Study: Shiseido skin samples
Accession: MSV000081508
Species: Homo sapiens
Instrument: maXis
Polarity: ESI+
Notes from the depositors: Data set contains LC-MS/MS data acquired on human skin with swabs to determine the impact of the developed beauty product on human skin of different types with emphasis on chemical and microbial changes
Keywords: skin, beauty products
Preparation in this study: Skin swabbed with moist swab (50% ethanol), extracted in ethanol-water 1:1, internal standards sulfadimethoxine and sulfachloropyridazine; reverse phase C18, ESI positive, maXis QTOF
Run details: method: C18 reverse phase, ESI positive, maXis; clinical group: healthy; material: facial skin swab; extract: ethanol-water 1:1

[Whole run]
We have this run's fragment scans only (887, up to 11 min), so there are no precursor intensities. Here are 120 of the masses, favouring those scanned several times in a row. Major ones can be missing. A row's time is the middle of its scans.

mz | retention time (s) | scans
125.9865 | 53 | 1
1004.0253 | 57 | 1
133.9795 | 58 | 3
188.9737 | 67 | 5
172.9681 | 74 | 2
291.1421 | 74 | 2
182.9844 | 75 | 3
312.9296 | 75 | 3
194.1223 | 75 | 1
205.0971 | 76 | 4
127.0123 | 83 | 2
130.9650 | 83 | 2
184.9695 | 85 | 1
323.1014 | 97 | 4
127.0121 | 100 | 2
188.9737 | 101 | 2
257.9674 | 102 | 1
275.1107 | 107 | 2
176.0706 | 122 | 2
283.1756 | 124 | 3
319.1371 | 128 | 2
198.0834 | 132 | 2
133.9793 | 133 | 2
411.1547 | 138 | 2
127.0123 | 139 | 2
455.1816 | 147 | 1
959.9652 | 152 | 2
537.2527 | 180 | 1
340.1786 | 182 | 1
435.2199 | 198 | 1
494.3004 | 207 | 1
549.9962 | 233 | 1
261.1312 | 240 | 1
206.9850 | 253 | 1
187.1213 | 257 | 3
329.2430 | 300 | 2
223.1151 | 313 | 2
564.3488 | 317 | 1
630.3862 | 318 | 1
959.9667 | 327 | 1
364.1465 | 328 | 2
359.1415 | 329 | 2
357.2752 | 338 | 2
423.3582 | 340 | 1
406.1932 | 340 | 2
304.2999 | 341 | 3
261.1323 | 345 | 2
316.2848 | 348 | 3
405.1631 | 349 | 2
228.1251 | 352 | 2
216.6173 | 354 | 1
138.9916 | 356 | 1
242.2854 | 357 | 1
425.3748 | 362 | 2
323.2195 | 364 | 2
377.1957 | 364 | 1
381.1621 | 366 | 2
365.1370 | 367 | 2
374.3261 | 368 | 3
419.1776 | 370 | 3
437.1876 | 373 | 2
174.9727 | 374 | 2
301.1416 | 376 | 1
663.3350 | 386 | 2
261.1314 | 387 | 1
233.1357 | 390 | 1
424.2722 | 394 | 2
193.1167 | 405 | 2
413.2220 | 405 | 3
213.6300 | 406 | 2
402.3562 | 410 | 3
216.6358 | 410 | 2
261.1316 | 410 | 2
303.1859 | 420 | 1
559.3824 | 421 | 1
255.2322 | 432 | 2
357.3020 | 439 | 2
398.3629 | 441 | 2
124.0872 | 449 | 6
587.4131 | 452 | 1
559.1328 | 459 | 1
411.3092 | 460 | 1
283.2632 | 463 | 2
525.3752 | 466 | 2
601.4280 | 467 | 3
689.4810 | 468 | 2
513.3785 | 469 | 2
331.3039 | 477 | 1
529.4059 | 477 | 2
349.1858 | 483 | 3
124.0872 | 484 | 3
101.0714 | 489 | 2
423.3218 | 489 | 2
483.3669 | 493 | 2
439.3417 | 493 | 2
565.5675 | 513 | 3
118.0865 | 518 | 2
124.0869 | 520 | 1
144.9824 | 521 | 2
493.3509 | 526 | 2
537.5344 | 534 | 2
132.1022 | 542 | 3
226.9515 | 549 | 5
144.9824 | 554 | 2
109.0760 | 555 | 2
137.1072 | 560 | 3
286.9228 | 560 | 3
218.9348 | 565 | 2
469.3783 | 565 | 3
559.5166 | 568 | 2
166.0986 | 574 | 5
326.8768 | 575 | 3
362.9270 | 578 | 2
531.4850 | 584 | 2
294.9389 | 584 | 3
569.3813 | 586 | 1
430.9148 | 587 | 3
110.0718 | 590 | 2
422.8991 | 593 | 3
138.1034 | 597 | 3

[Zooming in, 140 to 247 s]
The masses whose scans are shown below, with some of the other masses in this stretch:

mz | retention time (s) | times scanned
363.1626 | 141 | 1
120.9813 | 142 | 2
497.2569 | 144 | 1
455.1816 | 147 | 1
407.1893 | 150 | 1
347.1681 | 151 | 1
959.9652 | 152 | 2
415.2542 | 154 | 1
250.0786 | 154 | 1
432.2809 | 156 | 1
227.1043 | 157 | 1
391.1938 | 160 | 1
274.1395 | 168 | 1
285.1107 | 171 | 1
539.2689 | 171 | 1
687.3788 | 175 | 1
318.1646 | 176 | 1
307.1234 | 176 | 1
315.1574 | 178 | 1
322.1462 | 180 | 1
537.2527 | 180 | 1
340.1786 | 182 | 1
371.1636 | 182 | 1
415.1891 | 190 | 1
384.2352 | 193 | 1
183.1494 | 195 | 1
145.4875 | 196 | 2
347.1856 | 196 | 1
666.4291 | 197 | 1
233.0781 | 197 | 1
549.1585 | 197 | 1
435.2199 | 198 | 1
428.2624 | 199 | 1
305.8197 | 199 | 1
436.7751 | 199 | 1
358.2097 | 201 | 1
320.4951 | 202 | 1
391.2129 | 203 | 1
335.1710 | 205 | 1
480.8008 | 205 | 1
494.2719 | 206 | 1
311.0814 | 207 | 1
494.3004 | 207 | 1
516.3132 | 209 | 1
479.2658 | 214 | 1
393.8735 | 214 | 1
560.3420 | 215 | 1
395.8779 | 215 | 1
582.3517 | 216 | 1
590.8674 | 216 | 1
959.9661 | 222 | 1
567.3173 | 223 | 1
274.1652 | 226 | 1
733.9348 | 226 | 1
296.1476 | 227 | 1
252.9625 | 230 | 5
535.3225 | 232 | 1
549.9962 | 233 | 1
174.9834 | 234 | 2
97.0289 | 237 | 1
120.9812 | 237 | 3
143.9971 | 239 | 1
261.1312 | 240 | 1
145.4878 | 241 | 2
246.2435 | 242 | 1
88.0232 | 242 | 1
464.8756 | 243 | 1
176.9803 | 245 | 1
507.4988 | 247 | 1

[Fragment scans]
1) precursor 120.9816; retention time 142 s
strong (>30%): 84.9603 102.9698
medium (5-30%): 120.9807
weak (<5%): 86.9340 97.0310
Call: Reads as inorganic or metal-containing ion. This scan alone may not settle the call.

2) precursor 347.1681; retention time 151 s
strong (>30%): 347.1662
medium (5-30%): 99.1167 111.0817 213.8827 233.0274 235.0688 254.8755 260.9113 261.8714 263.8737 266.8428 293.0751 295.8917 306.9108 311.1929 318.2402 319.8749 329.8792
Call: Mass differences fit HCl to 311.1929. Formula: undetermined. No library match.

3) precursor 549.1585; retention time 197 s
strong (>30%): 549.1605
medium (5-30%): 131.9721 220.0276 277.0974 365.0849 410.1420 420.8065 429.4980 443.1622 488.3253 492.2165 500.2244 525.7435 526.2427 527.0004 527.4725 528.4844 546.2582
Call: Tentative composition C24H30NaO13+. Another ion of the same compound would help confirm this.

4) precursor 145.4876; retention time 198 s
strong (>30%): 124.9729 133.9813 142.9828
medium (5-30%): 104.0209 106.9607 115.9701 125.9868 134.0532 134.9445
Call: Reads as inorganic or metal-containing ion.

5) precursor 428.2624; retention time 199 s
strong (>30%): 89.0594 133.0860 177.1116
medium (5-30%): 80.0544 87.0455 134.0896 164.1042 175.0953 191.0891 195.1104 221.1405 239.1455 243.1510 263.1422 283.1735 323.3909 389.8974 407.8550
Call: Formula: undetermined. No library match.

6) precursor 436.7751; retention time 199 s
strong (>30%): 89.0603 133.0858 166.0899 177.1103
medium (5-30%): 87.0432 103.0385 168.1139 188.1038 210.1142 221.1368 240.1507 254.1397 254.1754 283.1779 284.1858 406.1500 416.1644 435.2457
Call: Formula: undetermined. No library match.

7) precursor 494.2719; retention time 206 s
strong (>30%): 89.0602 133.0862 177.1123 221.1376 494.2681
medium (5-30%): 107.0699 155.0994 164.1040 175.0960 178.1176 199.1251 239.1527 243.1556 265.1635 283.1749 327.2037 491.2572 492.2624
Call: Formula: undetermined. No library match.

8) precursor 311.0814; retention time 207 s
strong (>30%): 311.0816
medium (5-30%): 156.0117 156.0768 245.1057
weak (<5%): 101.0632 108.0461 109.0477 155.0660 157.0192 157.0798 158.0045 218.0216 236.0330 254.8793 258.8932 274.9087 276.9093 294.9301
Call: [M+H]+ of C12H14N4O4S, probably Sulfadimethoxine, COc1cc(NS(=O)(=O)c2ccc(N)cc2)nc(OC)n1. Class: Benzene and substituted derivatives.
Assigned peaks:
  m/z 311.0816 C12H15N4O4S+ precursor
  m/z 245.1057 C12H13N4O2+ (loss of H2O2S)
  m/z 156.0768 C6H10N3O2+ (loss of C6H5NO2S)
  m/z 156.0117 C6H6NO2S+ (loss of C6H9N3O2)
Chance of each structure for C12H14N4O4S [M+H]+:
  Sulfadimethoxine, COc1cc(NS(=O)(=O)c2ccc(N)cc2)nc(OC)n1 (76%)
  sulphamoprine, COc1cc(OC)nc(NS(=O)(=O)c2ccc(N)cc2)n1 (9%)
  Sulfadoxine, COc1ncnc(NS(=O)(=O)c2ccc(N)cc2)c1OC (5%)
  other (10%)

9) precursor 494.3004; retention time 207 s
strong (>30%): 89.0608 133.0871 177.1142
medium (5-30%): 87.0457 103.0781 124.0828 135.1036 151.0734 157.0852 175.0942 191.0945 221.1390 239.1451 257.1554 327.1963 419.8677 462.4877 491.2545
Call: Formula: undetermined. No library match.

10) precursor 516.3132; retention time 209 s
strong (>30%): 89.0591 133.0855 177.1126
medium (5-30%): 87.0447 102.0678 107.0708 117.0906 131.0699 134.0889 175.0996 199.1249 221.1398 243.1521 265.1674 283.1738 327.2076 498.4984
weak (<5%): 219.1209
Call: Formula: undetermined. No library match.

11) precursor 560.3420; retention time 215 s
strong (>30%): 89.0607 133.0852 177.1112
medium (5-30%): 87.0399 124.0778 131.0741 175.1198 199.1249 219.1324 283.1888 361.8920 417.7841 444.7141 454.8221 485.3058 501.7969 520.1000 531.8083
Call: Mass differences fit C2H5NO2 to 485.3058. Formula: undetermined. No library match.

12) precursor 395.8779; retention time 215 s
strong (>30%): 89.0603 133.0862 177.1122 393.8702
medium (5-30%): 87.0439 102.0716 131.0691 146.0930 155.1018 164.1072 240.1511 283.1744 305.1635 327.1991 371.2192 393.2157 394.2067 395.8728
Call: Formula: undetermined. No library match.

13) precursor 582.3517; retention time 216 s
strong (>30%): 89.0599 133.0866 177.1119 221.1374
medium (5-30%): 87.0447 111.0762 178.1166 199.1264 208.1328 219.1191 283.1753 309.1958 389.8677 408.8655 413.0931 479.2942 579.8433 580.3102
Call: Formula: undetermined. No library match.

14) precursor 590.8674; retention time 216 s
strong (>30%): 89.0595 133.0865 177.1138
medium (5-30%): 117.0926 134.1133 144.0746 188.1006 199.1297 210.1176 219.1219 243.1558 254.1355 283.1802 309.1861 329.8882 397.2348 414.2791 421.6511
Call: Formula: undetermined. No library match.

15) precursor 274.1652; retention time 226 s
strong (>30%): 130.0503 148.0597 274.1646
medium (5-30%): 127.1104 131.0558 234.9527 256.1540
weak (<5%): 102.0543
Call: [M+H]+ of C13H23NO5, probably Glu-C8:0, CCCCCCCC(=O)NC(CCC(=O)O)C(=O)O.
Assigned peaks:
  m/z 274.1646 C13H24NO5+ precursor
  m/z 256.1540 C13H22NO4+ (loss of H2O)
  m/z 148.0597 C5H10NO4+ (loss of C8H14O)
  m/z 130.0503 C5H8NO3+ (loss of C8H16O2)
  m/z 127.1104 C8H15O+ (loss of C5H9NO4)
  m/z 102.0543 C4H8NO2+ (loss of C9H16O3)
Chance of each structure for C13H23NO5 [M+H]+:
  Glu-C8:0, CCCCCCCC(=O)NC(CCC(=O)O)C(=O)O (75%)
  other (25%)

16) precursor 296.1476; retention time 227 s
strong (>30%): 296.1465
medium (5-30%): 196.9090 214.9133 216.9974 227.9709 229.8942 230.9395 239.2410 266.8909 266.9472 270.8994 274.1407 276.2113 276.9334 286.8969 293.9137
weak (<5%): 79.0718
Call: Elutes with scan 15, and together they fit one molecule, C13H23NO5, as [M+H]+ there and [M+Na]+ here. The ion is then C13H23NNaO5+.

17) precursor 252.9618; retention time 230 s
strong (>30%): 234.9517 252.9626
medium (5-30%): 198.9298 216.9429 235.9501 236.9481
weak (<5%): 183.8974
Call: Reads as inorganic or metal-containing ion.

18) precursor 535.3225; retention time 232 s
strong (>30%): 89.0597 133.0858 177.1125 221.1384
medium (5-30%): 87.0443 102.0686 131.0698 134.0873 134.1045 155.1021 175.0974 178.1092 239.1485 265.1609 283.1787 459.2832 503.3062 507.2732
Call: Formula: undetermined. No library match.

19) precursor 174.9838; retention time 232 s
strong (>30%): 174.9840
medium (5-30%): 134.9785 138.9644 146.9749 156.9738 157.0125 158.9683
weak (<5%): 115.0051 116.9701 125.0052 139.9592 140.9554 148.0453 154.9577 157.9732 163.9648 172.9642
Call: Reads as inorganic or metal-containing ion. This scan alone may not settle the call.

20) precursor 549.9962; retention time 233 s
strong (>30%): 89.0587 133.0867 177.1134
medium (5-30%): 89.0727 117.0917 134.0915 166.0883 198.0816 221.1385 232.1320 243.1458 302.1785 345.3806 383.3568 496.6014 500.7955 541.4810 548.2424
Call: Formula: undetermined. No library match.

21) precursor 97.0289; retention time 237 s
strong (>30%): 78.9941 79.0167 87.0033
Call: C5H5O2+; most likely C5H4O2 as [M+H]+. No structure assigned.

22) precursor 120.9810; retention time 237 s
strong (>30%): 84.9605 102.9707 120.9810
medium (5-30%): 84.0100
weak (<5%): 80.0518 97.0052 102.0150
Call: Reads as inorganic or metal-containing ion.

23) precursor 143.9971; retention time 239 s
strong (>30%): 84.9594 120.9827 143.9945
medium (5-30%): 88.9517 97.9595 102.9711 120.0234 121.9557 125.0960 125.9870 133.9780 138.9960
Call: Reads as inorganic or metal-containing ion.

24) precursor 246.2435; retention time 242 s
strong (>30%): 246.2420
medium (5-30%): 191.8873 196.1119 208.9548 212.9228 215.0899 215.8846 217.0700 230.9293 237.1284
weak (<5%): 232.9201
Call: Tentative composition C14H32NO2+. This scan alone may not settle the call.

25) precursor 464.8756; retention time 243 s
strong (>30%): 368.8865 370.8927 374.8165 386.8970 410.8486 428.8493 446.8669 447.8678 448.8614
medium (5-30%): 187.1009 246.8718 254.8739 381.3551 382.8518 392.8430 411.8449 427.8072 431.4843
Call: Mass differences fit H2O to 446.8669. Formula: undetermined. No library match.

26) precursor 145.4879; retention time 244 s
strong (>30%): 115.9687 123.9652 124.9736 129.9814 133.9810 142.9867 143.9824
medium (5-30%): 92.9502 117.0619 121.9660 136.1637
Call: Reads as inorganic or metal-containing ion. This scan alone may not settle the call.

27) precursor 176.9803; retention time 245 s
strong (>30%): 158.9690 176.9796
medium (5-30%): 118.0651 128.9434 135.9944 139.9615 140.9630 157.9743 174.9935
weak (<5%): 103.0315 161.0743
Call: Tentative composition C6H2NaO5+. Another ion of the same compound would help confirm this.

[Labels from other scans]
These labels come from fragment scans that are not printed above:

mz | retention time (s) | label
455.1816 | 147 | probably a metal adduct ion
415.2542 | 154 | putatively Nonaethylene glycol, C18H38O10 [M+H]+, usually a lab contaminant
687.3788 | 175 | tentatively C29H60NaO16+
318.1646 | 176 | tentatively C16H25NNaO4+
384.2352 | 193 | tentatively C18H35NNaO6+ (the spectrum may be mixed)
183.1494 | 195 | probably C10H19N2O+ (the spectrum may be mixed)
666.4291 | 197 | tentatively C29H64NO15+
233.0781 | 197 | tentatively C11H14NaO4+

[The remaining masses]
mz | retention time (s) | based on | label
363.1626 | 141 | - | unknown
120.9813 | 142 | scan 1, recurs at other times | probably an inorganic or metal-containing ion (perhaps background, or a peak's tail)
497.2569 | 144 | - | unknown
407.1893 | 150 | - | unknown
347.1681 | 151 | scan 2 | unknown
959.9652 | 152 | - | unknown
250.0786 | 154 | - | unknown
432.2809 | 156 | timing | probably [M+NH4]+ of the molecule that gives 415.2542 (putatively Nonaethylene glycol), usually a lab contaminant
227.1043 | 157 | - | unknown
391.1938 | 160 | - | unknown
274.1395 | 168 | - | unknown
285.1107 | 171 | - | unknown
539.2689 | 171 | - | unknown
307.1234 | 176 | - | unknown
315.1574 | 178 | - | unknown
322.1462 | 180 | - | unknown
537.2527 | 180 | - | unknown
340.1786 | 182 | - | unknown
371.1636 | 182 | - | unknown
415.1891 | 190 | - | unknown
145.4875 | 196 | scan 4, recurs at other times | probably an inorganic or metal-containing ion (perhaps background, or a peak's tail)
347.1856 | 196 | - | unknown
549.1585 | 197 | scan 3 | tentatively C24H30NaO13+
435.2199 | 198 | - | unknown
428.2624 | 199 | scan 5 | unknown
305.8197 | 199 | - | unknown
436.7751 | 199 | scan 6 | unknown
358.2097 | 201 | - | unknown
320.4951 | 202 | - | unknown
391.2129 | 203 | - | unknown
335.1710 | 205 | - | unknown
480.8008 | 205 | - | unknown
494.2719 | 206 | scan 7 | unknown
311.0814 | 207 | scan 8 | likely Sulfadimethoxine, C12H14N4O4S [M+H]+, often an added standard
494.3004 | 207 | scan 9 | unknown
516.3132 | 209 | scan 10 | unknown
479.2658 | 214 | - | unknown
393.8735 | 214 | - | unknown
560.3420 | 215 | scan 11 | unknown
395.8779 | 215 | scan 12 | unknown
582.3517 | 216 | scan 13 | unknown
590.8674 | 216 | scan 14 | unknown
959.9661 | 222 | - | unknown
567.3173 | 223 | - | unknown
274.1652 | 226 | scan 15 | likely Glu-C8:0, C13H23NO5 [M+H]+
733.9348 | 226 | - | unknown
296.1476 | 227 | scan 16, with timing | probably [M+Na]+ of the molecule that gives 274.1652 (likely Glu-C8:0)
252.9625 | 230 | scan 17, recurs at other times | probably an inorganic or metal-containing ion (perhaps background, or a peak's tail)
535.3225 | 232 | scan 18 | unknown
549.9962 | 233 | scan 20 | unknown
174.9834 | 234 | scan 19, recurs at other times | probably an inorganic or metal-containing ion (perhaps background, or a peak's tail)
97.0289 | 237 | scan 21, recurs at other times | probably C5H4O2 [M+H]+ (perhaps background, or a peak's tail)
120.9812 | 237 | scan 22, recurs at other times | probably an inorganic or metal-containing ion (perhaps background, or a peak's tail)
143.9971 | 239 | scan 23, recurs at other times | probably an inorganic or metal-containing ion (perhaps background, or a peak's tail)
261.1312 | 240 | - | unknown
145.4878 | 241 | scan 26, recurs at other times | probably an inorganic or metal-containing ion (perhaps background, or a peak's tail)
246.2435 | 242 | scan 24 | tentatively C14H32NO2+
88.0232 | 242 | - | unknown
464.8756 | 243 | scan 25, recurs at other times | unknown (perhaps background, or a peak's tail)
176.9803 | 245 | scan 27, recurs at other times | tentatively C6H2NaO5+ (perhaps background, or a peak's tail)
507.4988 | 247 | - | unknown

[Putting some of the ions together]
- At 154 s, 2 masses probably come from one molecule, putatively Nonaethylene glycol (C18H38O10), usually a lab contaminant: 415.2542 [M+H]+ and 432.2809 [M+NH4]+.
- At 226 s, 2 masses probably come from one molecule, likely Glu-C8:0 (C13H23NO5): 274.1652 [M+H]+ and 296.1476 [M+Na]+.